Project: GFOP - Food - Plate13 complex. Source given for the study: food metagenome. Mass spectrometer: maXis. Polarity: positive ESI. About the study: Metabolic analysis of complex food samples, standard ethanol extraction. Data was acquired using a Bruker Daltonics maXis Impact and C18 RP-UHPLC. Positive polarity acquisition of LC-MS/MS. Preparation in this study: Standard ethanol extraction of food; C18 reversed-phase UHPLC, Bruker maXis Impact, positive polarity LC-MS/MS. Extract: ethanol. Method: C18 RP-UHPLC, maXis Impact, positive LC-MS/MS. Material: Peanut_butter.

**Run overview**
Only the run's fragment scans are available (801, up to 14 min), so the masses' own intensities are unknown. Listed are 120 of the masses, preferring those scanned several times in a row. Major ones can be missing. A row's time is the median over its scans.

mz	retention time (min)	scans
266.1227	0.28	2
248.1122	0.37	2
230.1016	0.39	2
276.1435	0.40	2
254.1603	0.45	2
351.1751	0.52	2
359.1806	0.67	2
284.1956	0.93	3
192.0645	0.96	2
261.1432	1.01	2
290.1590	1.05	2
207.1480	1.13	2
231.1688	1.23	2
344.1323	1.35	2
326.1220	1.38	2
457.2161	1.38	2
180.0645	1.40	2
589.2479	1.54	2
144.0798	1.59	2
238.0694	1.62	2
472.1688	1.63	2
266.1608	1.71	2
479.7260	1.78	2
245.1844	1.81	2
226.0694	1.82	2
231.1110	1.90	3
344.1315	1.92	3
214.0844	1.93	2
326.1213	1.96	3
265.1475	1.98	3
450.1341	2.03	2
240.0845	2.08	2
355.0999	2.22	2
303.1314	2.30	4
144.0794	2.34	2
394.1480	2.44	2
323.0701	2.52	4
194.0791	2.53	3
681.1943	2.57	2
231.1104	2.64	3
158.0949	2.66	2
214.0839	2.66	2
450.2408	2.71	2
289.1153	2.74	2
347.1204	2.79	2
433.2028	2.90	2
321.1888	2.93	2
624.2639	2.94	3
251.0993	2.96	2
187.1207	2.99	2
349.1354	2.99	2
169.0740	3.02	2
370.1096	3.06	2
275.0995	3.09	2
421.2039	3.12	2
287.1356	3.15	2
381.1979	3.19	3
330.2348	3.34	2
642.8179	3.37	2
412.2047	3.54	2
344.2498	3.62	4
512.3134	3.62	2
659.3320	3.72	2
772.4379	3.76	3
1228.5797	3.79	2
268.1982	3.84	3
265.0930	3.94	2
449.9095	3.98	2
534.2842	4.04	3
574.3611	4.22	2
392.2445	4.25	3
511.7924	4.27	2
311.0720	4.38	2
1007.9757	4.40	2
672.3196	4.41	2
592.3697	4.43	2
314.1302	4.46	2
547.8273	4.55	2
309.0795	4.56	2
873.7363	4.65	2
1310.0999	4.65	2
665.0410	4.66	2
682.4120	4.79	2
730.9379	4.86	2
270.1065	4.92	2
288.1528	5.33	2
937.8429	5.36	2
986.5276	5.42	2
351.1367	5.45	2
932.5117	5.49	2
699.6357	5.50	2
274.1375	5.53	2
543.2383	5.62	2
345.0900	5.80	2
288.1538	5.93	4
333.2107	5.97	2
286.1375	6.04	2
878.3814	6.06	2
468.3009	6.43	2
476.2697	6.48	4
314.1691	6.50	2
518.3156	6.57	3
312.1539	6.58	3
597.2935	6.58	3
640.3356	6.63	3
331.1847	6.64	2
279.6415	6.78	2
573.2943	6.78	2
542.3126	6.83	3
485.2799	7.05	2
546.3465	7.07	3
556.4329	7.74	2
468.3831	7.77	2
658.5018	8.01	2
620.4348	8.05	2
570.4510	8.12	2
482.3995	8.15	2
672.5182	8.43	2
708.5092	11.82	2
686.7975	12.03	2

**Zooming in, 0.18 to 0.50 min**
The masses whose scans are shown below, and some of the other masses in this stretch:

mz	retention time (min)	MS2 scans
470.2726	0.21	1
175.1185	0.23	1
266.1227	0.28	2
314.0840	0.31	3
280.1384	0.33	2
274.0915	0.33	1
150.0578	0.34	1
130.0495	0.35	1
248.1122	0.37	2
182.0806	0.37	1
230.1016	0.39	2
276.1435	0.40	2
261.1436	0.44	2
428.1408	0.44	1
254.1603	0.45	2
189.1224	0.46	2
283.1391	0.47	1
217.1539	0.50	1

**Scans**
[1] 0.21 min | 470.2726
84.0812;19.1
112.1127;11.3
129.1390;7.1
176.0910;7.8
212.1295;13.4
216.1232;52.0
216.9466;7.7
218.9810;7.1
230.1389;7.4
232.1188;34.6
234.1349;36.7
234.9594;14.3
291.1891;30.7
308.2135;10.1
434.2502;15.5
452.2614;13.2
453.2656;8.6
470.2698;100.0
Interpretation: Mass differences fit H2O to 452.2614, 2 H2O to 434.2502. By mass alone: 129.1390 C7H17N2+, 112.1127 C7H14N+, 84.0812 C5H10N+. Commonly read as 84.0812 (lysine or pipecolate immonium), though other structures fit.

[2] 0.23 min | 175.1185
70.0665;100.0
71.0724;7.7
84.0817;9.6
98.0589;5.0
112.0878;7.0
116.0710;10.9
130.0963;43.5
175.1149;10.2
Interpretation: Likely Arginine, NC(N)=NCCCC(N)C(=O)O (C6H14N4O2, [M+H]+). (p = 0.85). Class: Carboxylic acids and derivatives.
Peaks: 70.0665: C4H8N+ loss of C2H7N3O2; 84.0817: C5H10N+ loss of CH5N3O2; 98.0589: C5H8NO+ loss of CH7N3O; 112.0878: C5H10N3+ loss of CH5NO2; 116.0710: C5H10NO2+ loss of CH5N3; 130.0963: C5H12N3O+ loss of CH3NO
Chance of each structure for C6H14N4O2 [M+H]+: Arginine, NC(N)=NCCCC(N)C(=O)O: 0.85; not listed: 0.15

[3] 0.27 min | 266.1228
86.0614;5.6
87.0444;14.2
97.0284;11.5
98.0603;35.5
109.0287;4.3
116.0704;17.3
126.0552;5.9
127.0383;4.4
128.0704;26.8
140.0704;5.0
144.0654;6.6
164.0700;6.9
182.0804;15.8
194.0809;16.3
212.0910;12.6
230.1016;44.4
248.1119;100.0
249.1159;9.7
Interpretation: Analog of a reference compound (CC(NC(C=O)C(O)C(O)C(O)CO)C(O)O); mass difference +12.0000, +C. Formula C10H19NO7, [M+H]+. The link is tentative.
Peaks: 86.0614: C4H8NO+ loss of C6H12O6; 97.0284: C5H5O2+; 98.0603: C5H8NO+ loss of C5H12O6; 109.0287: C6H5O2+; 116.0704: C5H10NO2+ loss of C5H10O5; 127.0383: C6H7O3+; 128.0704: C6H10NO2+ loss of C4H10O5; 140.0704: C7H10NO2+; 144.0654: C6H10NO3+ loss of C4H10O4; 164.0700: C9H10NO2+; 182.0804: C9H12NO3+; 194.0809: C10H12NO3+; 212.0910: C10H14NO4+ loss of 3 H2O; 230.1016: C10H16NO5+ loss of 2 H2O; 248.1119: C10H18NO6+ loss of H2O

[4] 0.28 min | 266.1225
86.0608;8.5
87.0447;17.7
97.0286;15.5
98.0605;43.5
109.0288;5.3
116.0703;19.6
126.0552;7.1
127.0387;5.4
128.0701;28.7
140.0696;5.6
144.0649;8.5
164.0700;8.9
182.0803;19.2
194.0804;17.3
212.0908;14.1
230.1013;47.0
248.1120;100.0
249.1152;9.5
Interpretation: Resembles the [M+H]+ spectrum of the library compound (O=CC(NCC(O)C(O)CO)C(O)C(O)C(O)CO, m/z 284.1340); the precursor differs by -H2O. Ion formula C10H20NO7+. The link is tentative.
Peaks: 86.0608: C4H8NO+ loss of C6H12O6; 87.0447: C4H7O2+ loss of C6H13NO5; 97.0286: C5H5O2+; 98.0605: C5H8NO+ loss of C5H12O6; 109.0288: C6H5O2+; 116.0703: C5H10NO2+ loss of C5H10O5; 126.0552: C6H8NO2+; 127.0387: C6H7O3+; 128.0701: C6H10NO2+ loss of C4H10O5; 140.0696: C7H10NO2+; 144.0649: C6H10NO3+ loss of C4H10O4; 164.0700: C9H10NO2+; 182.0803: C9H12NO3+; 194.0804: C10H12NO3+; 212.0908: C10H14NO4+ loss of 3 H2O; 230.1013: C10H16NO5+ loss of 2 H2O; 248.1120: C10H18NO6+ loss of H2O

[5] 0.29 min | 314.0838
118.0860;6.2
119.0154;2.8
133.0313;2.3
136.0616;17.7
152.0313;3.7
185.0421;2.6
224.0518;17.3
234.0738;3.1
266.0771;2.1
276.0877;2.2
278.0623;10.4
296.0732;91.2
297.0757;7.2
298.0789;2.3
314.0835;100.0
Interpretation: [M+Na]+ of C11H17NO8; a weak lead is N-Fructosyl pyroglutamate, O=C(O)C1CCC(=O)N1CC1(O)OC(CO)C(O)C1O or something close to it. (p = 0.52).
Peaks: 118.0860: C5H12NO2+ loss of C6H5NaO6; 136.0616: C4H10NO4+ loss of C7H7NaO4; 152.0313: C5H7NNaO3+ loss of C6H10O5; 296.0732: C11H15NNaO7+ loss of H2O; 314.0835: C11H17NNaO8+ (precursor)
Chance of each structure for C11H17NO8 [M+Na]+: N-Fructosyl pyroglutamate, O=C(O)C1CCC(=O)N1CC1(O)OC(CO)C(O)C1O: 0.17; O=C(O)C1CCC(=O)N1CC1(O)OCC(O)C(O)C1O: 0.09; not listed: 0.74

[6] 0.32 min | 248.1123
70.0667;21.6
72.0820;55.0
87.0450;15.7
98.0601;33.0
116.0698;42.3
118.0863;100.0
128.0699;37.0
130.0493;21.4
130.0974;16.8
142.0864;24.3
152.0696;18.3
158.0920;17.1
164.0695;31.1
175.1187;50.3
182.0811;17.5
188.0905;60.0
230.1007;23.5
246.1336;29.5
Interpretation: Ion formula probably C10H18NO6+. (p = 0.80).
Peaks: 72.0820: C4H10N+ loss of C6H8O6; 87.0450: C4H7O2+ loss of C6H11NO4; 98.0601: C5H8NO+ loss of C5H10O5; 116.0698: C5H10NO2+ loss of C5H8O4; 118.0863: C5H12NO2+ loss of C5H6O4; 128.0699: C6H10NO2+ loss of C4H8O4; 130.0493: C5H8NO3+ loss of C5H10O3; 142.0864: C7H12NO2+ loss of C3H6O4; 152.0696: C8H10NO2+; 164.0695: C9H10NO2+; 182.0811: C9H12NO3+; 188.0905: C8H14NO4+ loss of C2H4O2; 230.1007: C10H16NO5+ loss of H2O

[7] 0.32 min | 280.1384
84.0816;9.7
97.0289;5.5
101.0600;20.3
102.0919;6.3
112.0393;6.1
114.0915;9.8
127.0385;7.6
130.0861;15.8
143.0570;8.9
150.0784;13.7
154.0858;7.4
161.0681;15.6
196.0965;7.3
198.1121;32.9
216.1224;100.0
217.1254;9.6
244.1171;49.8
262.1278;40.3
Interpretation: Ion C11H22NO7+, likely [M+H]+ of C11H21NO7; structure open. (p = 0.98).
Peaks: 84.0816: C5H10N+ loss of C6H12O7; 97.0289: C5H5O2+; 101.0600: C5H9O2+ loss of C6H13NO5; 102.0919: C5H12NO+ loss of C6H10O6; 112.0393: C5H6NO2+; 114.0915: C6H12NO+ loss of C5H10O6; 127.0385: C6H7O3+; 130.0861: C6H12NO2+ loss of C5H10O5; 154.0858: C8H12NO2+; 196.0965: C10H14NO3+; 198.1121: C10H16NO3+; 216.1224: C10H18NO4+ loss of CH2O2 + H2O; 244.1171: C11H18NO5+ loss of 2 H2O; 262.1278: C11H20NO6+ loss of H2O
Chance of each structure for C11H21NO7 [M+H]+: CC(C)C(NCC(=O)C(O)C(O)C(O)CO)C(=O)O: 0.22; N-(1-Deoxy-1-fructosyl)valine, CC(C)C(NCC1(O)OC(CO)C(O)C1O)C(=O)O: 0.20; N-(1-deoxy-fructopyranos-1-yl)-valine betaine, CC(C)C(NCC1(O)OCC(O)C(O)C1O)C(=O)O: 0.19; CC(C)C(NC(C=O)C(O)C(O)C(O)CO)C(=O)O: 0.08; not listed: 0.31

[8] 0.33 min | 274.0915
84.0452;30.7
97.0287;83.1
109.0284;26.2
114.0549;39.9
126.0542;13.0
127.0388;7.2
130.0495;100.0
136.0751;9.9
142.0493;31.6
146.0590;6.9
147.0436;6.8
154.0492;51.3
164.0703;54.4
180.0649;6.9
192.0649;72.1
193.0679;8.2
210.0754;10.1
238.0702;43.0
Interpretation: Ion C11H16NO7+, likely [M+H]+ of C11H15NO7; structure open. (p = 0.75). Class: Carboxylic acids and derivatives.
Peaks: 84.0452: C4H6NO+ loss of C7H10O6; 97.0287: C5H5O2+ loss of C6H11NO5; 109.0284: C6H5O2+ loss of C5H11NO5; 114.0549: C5H8NO2+ loss of C6H8O5; 126.0542: C6H8NO2+ loss of C5H8O5; 127.0388: C6H7O3+ loss of C5H9NO4; 130.0495: C5H8NO3+ loss of C6H8O4; 136.0751: C8H10NO+ loss of C3H6O6; 142.0493: C6H8NO3+ loss of C5H8O4; 146.0590: C9H8NO+; 147.0436: C9H7O2+; 154.0492: C7H8NO3+ loss of C4H8O4; 164.0703: C9H10NO2+ loss of C2H6O5; 180.0649: C9H10NO3+ loss of C2H6O4; 192.0649: C10H10NO3+; 210.0754: C10H12NO4+ loss of CH2O2 + H2O; 238.0702: C11H12NO5+ loss of 2 H2O
Chance of each structure for C11H17NO8 [M+H-H2O]+: O=C(O)C1CCC(=O)N1CC1(O)OCC(O)C(O)C1O: 0.08; N-Fructosyl pyroglutamate, O=C(O)C1CCC(=O)N1CC1(O)OC(CO)C(O)C1O: 0.07; not listed: 0.85

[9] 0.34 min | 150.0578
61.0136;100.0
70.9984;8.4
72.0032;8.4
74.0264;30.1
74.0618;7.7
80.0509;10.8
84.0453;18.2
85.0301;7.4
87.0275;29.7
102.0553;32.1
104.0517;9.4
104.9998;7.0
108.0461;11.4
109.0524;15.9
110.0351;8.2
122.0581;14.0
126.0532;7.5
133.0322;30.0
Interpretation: Best structure, with high confidence: Methionine, CSCCC(N)C(=O)O (C5H11NO2S, [M+H]+). Much of the strong signal is not assigned to this ion.

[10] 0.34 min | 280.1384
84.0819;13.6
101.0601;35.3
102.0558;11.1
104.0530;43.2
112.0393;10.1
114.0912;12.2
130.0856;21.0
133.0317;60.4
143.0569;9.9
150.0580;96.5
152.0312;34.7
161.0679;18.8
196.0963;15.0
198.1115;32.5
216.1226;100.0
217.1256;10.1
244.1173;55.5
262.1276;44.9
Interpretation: Ion formula probably C11H22NO7+. (p = 0.50).
Peaks: 84.0819: C5H10N+ loss of C6H12O7; 101.0601: C5H9O2+ loss of C6H13NO5; 102.0558: C4H8NO2+ loss of C7H14O5; 112.0393: C5H6NO2+; 114.0912: C6H12NO+ loss of C5H10O6; 130.0856: C6H12NO2+ loss of C5H10O5; 196.0963: C10H14NO3+; 198.1115: C10H16NO3+; 216.1226: C10H18NO4+ loss of CH2O2 + H2O; 244.1173: C11H18NO5+ loss of 2 H2O; 262.1276: C11H20NO6+ loss of H2O
Chance of each structure for C11H21NO7 [M+H]+: CC(C)C(NCC(=O)C(O)C(O)C(O)CO)C(=O)O: 0.06; N-(1-Deoxy-1-fructosyl)valine, CC(C)C(NCC1(O)OC(CO)C(O)C1O)C(=O)O: 0.05; N-(1-deoxy-fructopyranos-1-yl)-valine betaine, CC(C)C(NCC1(O)OCC(O)C(O)C1O)C(=O)O: 0.03; not listed: 0.86

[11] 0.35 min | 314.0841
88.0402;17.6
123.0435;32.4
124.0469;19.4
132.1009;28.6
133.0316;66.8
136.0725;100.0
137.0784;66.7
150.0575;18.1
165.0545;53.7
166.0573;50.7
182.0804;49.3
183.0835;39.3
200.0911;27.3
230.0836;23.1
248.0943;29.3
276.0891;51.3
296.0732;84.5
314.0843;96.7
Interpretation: Ion formula probably C11H17NNaO8+. (p = 0.65).
Peaks: 88.0402: C3H6NO2+; 123.0435: C7H7O2+ loss of C4H10NNaO6; 132.1009: C6H14NO2+ loss of C5H3NaO6; 136.0725: C6H11NNaO+ loss of C5H6O7; 137.0784: C5H13O4+ loss of C6H4NNaO4; 165.0545: C9H9O3+; 182.0804: C9H12NO3+ loss of C2H5NaO5; 183.0835: C6H15O6+ loss of C5H2NNaO2; 200.0911: C9H14NO4+ loss of C2H3NaO4; 296.0732: C11H15NNaO7+ loss of H2O; 314.0843: C11H17NNaO8+ (precursor)

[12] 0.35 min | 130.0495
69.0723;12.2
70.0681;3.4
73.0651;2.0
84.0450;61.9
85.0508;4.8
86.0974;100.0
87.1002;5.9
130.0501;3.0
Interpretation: The ion is C5H8NO3+. Much of the strong signal is not assigned to this ion.

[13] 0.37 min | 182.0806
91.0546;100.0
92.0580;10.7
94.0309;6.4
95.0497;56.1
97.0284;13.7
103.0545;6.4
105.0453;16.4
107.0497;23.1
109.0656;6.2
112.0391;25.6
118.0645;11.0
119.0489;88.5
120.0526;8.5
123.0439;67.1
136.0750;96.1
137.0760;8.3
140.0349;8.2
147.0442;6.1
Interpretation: Formula C9H11NO3, ion [M+H]+. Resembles Tyrosine (NC(Cc1ccc(O)cc1)C(=O)O) but not peak for peak; possibly an isomer.
Peaks: 91.0546: C7H7+ loss of C2H5NO3; 95.0497: C6H7O+ loss of C3H5NO2; 103.0545: C8H7+ loss of CH5NO3; 107.0497: C7H7O+ loss of C2H5NO2; 109.0656: C7H9O+ loss of C2H3NO2; 118.0645: C8H8N+ loss of CH2O2 + H2O; 119.0489: C8H7O+ loss of CH5NO2; 123.0439: C7H7O2+ loss of C2H5NO; 136.0750: C8H10NO+ loss of CH2O2; 147.0442: C9H7O2+ loss of H2O + NH3

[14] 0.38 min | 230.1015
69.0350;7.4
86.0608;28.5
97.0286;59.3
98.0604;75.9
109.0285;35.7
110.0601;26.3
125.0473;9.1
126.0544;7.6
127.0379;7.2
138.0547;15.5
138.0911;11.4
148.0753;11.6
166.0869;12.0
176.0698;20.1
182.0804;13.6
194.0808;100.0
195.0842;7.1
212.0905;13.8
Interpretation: The ion is C10H16NO5+. (p = 0.99).
Peaks: 86.0608: C4H8NO+ loss of C6H8O4; 97.0286: C5H5O2+ loss of C5H11NO3; 98.0604: C5H8NO+ loss of C5H8O4; 109.0285: C6H5O2+ loss of C4H11NO3; 110.0601: C6H8NO+ loss of C4H8O4; 126.0544: C6H8NO2+ loss of C4H8O3; 127.0379: C6H7O3+ loss of C4H9NO2; 138.0547: C7H8NO2+ loss of C3H8O3; 138.0911: C8H12NO+ loss of C2H4O4; 148.0753: C9H10NO+; 166.0869: C9H12NO2+ loss of CH2O2 + H2O; 176.0698: C10H10NO2+ loss of 3 H2O; 182.0804: C9H12NO3+ loss of CH4O2; 194.0808: C10H12NO3+ loss of 2 H2O; 212.0905: C10H14NO4+ loss of H2O

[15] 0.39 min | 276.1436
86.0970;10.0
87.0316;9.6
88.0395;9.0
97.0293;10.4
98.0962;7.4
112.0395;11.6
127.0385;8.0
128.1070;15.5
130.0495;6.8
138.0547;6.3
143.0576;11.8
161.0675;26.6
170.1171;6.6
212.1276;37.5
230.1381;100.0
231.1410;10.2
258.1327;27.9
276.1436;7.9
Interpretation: The ion is C12H22NO6+. (p = 1.00).
Peaks: 86.0970: C5H12N+ loss of C7H10O6; 88.0395: C3H6NO2+ loss of C9H16O4; 97.0293: C5H5O2+ loss of C7H17NO4; 98.0962: C6H12N+ loss of C6H10O6; 112.0395: C5H6NO2+ loss of C7H16O4; 127.0385: C6H7O3+ loss of C6H15NO3; 128.1070: C7H14NO+ loss of C5H8O5; 130.0495: C5H8NO3+ loss of C7H14O3; 138.0547: C7H8NO2+; 170.1171: C9H16NO2+ loss of C3H6O4; 212.1276: C11H18NO3+ loss of CH2O2 + H2O; 230.1381: C11H20NO4+ loss of CH2O2; 258.1327: C12H20NO5+ loss of H2O; 276.1436: C12H22NO6+ (precursor)

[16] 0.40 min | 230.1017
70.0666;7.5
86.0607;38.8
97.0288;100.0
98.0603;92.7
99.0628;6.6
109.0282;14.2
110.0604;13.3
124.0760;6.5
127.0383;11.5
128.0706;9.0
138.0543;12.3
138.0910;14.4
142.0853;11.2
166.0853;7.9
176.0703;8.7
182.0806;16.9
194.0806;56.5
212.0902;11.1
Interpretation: The ion is C10H16NO5+. (p = 0.99).
Peaks: 86.0607: C4H8NO+ loss of C6H8O4; 97.0288: C5H5O2+ loss of C5H11NO3; 98.0603: C5H8NO+ loss of C5H8O4; 109.0282: C6H5O2+ loss of C4H11NO3; 110.0604: C6H8NO+ loss of C4H8O4; 124.0760: C7H10NO+ loss of C3H6O4; 127.0383: C6H7O3+ loss of C4H9NO2; 128.0706: C6H10NO2+ loss of C4H6O3; 138.0543: C7H8NO2+ loss of C3H8O3; 138.0910: C8H12NO+ loss of C2H4O4; 142.0853: C7H12NO2+ loss of C3H4O3; 166.0853: C9H12NO2+ loss of CH2O2 + H2O; 176.0703: C10H10NO2+ loss of 3 H2O; 182.0806: C9H12NO3+ loss of CH4O2; 194.0806: C10H12NO3+ loss of 2 H2O; 212.0902: C10H14NO4+ loss of H2O
Chance of each structure for C10H17NO6 [M+H-H2O]+: 1-[(2,3,4,5-tetrahydroxyoxan-2-yl)methyl]pyrrolidin-2-one, O=C1CCCN1CC1(O)OCC(O)C(O)C1O: 0.21; not listed: 0.79

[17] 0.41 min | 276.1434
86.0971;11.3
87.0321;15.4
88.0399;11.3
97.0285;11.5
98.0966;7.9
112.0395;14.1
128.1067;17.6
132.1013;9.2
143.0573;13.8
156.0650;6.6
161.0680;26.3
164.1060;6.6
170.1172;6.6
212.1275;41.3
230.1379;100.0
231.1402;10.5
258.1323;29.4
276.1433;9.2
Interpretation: The ion is C12H22NO6+. (p = 1.00).
Peaks: 86.0971: C5H12N+ loss of C7H10O6; 88.0399: C3H6NO2+ loss of C9H16O4; 97.0285: C5H5O2+ loss of C7H17NO4; 98.0966: C6H12N+ loss of C6H10O6; 112.0395: C5H6NO2+ loss of C7H16O4; 128.1067: C7H14NO+ loss of C5H8O5; 132.1013: C6H14NO2+ loss of C6H8O4; 156.0650: C7H10NO3+ loss of C5H12O3; 164.1060: C10H14NO+; 170.1172: C9H16NO2+ loss of C3H6O4; 212.1275: C11H18NO3+ loss of CH2O2 + H2O; 230.1379: C11H20NO4+ loss of CH2O2; 258.1323: C12H20NO5+ loss of H2O; 276.1433: C12H22NO6+ (precursor)
Chance of each structure for C12H23NO7 [M+H-H2O]+: CC(C)CC(NCC(=O)C(O)C(O)C(O)CO)C(=O)O: 0.18; CC(C)CC(NC(C=O)C(O)C(O)C(O)CO)C(=O)O: 0.16; not listed: 0.66

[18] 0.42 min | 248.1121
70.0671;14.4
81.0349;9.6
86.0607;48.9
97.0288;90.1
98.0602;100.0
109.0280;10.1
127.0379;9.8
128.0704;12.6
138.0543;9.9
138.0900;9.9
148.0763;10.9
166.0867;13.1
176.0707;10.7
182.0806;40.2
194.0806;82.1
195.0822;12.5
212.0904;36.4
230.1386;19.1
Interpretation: Ion C10H18NO6+, likely [M+H]+ of C10H17NO6; structure open. (p = 0.87).
Peaks: 81.0349: C5H5O+ loss of C5H13NO5; 86.0607: C4H8NO+ loss of C6H10O5; 97.0288: C5H5O2+ loss of C5H13NO4; 98.0602: C5H8NO+ loss of C5H10O5; 109.0280: C6H5O2+; 127.0379: C6H7O3+ loss of C4H11NO3; 128.0704: C6H10NO2+ loss of C4H8O4; 138.0543: C7H8NO2+; 138.0900: C8H12NO+ loss of C2H6O5; 148.0763: C9H10NO+; 166.0867: C9H12NO2+; 176.0707: C10H10NO2+; 182.0806: C9H12NO3+; 194.0806: C10H12NO3+ loss of 3 H2O; 212.0904: C10H14NO4+ loss of 2 H2O
Chance of each structure for C10H17NO6 [M+H]+: 1-[(2,3,4,5-tetrahydroxyoxan-2-yl)methyl]pyrrolidin-2-one, O=C1CCCN1CC1(O)OCC(O)C(O)C1O: 0.24; O=C1CCCN1CC1(O)OC(CO)C(O)C1O (in silico): 0.09; not listed: 0.67

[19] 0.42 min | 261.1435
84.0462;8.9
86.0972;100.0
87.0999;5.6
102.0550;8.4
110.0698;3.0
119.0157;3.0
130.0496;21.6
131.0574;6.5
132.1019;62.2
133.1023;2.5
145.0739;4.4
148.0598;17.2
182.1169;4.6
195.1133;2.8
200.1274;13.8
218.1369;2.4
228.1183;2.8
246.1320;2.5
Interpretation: Ion C11H21N2O5+, likely [M+H]+ of C11H20N2O5; structure open. (p = 0.96). Class: Carboxylic acids and derivatives.
Peaks: 86.0972: C5H12N+ loss of C6H9NO5; 102.0550: C4H8NO2+ loss of C7H13NO3; 130.0496: C5H8NO3+ loss of C6H13NO2; 132.1019: C6H14NO2+ loss of C5H7NO3; 145.0739: C9H9N2+; 148.0598: C5H10NO4+ loss of C6H11NO; 182.1169: C10H16NO2+ loss of CH5NO3; 200.1274: C10H18NO3+ loss of CH3NO2
Chance of each structure for C11H20N2O5 [M+H]+: gamma-Glutamylleucine, CC(C)CC(NC(=O)CCC(N)C(=O)O)C(=O)O: 0.22; gamma-Glu-Ile, CCC(C)C(NC(=O)CCC(N)C(=O)O)C(=O)O: 0.09; 2-[[(4S)-4-amino-4-carboxybutanoyl]amino]hexanoic acid, CCCCC(NC(=O)CCC(N)C(=O)O)C(=O)O: 0.05; Glu-Leu, CC(C)CC(NC(=O)C(N)CCC(=O)O)C(=O)O: 0.04; not listed: 0.60

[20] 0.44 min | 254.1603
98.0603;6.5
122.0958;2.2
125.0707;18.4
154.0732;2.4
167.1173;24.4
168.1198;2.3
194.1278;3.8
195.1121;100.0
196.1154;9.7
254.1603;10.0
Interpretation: [M+H]+ of C11H19N5O2; a weak lead is Verpacamide A, NC(N)=NCCCC1NC(=O)C2CCCN2C1=O or something close to it. (p = 0.59).
Peaks: 98.0603: C5H8NO+ loss of C6H12N4O; 125.0707: C6H9N2O+ loss of C5H11N3O; 167.1173: C9H15N2O+ loss of C2H5N3O; 195.1121: C10H15N2O2+ loss of CH5N3; 254.1603: C11H20N5O2+ (precursor)

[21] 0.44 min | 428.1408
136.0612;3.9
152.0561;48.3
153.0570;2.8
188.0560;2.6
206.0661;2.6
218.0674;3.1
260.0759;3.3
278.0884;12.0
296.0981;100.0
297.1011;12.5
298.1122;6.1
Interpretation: Ion C16H22N5O9+, likely [M+H]+ of C16H21N5O9; structure open. (p = 0.91).
Peaks: 296.0981: C11H14N5O5+ loss of C5H8O4
Chance of each structure for C16H21N5O9 [M+H]+: O=C1OC(CO)C(O)CC1Nc1nc2c(ncn2C2OC(CO)C(O)C2O)c(=O)[nH]1: 0.18; not listed: 0.82

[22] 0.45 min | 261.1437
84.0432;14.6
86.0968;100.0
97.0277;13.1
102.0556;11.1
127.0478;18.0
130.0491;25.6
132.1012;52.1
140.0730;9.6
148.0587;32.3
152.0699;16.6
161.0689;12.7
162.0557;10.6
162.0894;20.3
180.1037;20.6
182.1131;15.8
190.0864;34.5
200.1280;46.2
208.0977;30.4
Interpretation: Ion C11H21N2O5+, likely [M+H]+ of C11H20N2O5; structure open. A better scan would help confirm this. (p = 0.92).
Peaks: 84.0432: C4H6NO+ loss of C7H15NO4; 86.0968: C5H12N+ loss of C6H9NO5; 97.0277: C5H5O2+ loss of C6H16N2O3; 102.0556: C4H8NO2+ loss of C7H13NO3; 127.0478: C5H7N2O2+ loss of C6H14O3; 130.0491: C5H8NO3+ loss of C6H13NO2; 132.1012: C6H14NO2+ loss of C5H7NO3; 148.0587: C5H10NO4+ loss of C6H11NO; 152.0699: C8H10NO2+; 161.0689: C9H9N2O+; 162.0557: C9H8NO2+; 162.0894: C10H12NO+; 190.0864: C11H12NO2+; 200.1280: C10H18NO3+ loss of CH3NO2; 208.0977: C11H14NO3+ loss of 2 H2O + NH3
Chance of each structure for C11H20N2O5 [M+H]+: gamma-Glutamylleucine, CC(C)CC(NC(=O)CCC(N)C(=O)O)C(=O)O: 0.19; gamma-Glu-Ile, CCC(C)C(NC(=O)CCC(N)C(=O)O)C(=O)O: 0.08; 2-[[(4S)-4-amino-4-carboxybutanoyl]amino]hexanoic acid, CCCCC(NC(=O)CCC(N)C(=O)O)C(=O)O: 0.04; Glu-Leu, CC(C)CC(NC(=O)C(N)CCC(=O)O)C(=O)O: 0.04; not listed: 0.65

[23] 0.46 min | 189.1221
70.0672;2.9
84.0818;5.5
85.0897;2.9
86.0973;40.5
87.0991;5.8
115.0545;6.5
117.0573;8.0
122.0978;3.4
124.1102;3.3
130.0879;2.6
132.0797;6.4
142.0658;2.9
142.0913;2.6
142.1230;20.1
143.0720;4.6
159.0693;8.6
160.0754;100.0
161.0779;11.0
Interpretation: Ion C8H17N2O3+, likely [M+H]+ of C8H16N2O3; structure open. Much of the strong signal is not assigned to this ion.

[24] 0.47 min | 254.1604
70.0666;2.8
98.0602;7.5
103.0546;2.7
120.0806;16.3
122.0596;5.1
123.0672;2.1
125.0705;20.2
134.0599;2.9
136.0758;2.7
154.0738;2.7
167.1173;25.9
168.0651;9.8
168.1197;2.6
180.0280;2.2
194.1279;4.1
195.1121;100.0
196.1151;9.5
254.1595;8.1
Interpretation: [M+H]+ of C11H19N5O2; a weak lead is Verpacamide A, NC(N)=NCCCC1NC(=O)C2CCCN2C1=O or something close to it. (p = 0.69).
Peaks: 98.0602: C5H8NO+ loss of C6H12N4O; 120.0806: C8H10N+ loss of C3H10N4O2; 122.0596: C7H8NO+ loss of C4H12N4O; 125.0705: C6H9N2O+ loss of C5H11N3O; 167.1173: C9H15N2O+ loss of C2H5N3O; 194.1279: C10H16N3O+ loss of CH4N2O; 195.1121: C10H15N2O2+ loss of CH5N3; 254.1595: C11H20N5O2+ (precursor)

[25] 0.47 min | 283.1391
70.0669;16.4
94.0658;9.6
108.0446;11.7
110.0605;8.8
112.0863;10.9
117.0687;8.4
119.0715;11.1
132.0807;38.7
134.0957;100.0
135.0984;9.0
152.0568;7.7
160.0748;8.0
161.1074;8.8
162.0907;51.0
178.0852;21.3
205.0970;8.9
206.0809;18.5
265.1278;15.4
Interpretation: Ion C12H19N4O4+, likely [M+H]+ of C12H18N4O4; structure open. (p = 0.93). Class: Carboxylic acids and derivatives.
Peaks: 94.0658: C6H8N+ loss of C6H11N3O4; 108.0446: C6H6NO+ loss of C6H13N3O3; 110.0605: C6H8NO+ loss of C6H11N3O3; 112.0863: C5H10N3+ loss of C7H9NO4; 117.0687: C9H9+ loss of C3H10N4O4; 132.0807: C9H10N+ loss of C3H9N3O4; 134.0957: C9H12N+ loss of C3H7N3O4; 160.0748: C10H10NO+ loss of C2H9N3O3; 161.1074: C10H13N2+ loss of C2H6N2O4; 162.0907: C10H12NO+ loss of C2H7N3O3; 178.0852: C10H12NO2+ loss of C2H7N3O2; 205.0970: C11H13N2O2+ loss of CH6N2O2; 206.0809: C11H12NO3+ loss of CH7N3O; 265.1278: C12H17N4O3+ loss of H2O

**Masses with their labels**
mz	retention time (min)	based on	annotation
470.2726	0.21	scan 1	unassigned
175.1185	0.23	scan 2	likely Arginine, C6H14N4O2 [M+H]+
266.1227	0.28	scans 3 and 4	probably C10H19NO7 [M+H]+
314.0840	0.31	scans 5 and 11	tentatively N-Fructosyl pyroglutamate or an isomer, C11H17NO8 [M+Na]+
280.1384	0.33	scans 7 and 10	probably C11H21NO7 [M+H]+
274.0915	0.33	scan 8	probably C11H15NO7 [M+H]+
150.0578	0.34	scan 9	likely Methionine, C5H11NO2S [M+H]+ (the spectrum may be mixed)
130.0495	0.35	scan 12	probably C5H8NO3+ (the spectrum may be mixed)
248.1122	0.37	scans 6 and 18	probably C10H17NO6 [M+H]+
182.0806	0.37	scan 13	tentatively Tyrosine or an isomer, C9H11NO3 [M+H]+
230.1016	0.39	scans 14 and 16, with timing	probably [M+H-H2O]+ of the molecule that gives 248.1122 (C10H17NO6)
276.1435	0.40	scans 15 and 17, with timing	C12H22NO6+, though it may just be [M+Na]+ of the molecule that gives 254.1603 (tentatively Verpacamide A or an isomer)
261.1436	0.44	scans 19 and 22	probably C11H20N2O5 [M+H]+
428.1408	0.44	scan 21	probably C16H21N5O9 [M+H]+
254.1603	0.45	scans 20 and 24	tentatively Verpacamide A or an isomer, C11H19N5O2 [M+H]+
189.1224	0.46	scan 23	probably C8H16N2O3 [M+H]+ (the spectrum may be mixed)
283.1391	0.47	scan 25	probably C12H18N4O4 [M+H]+
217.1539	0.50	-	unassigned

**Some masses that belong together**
- At 0.37 min, 2 masses probably come from one molecule, C10H17NO6: 248.1122 [M+H]+ and 230.1016 [M+H-H2O]+.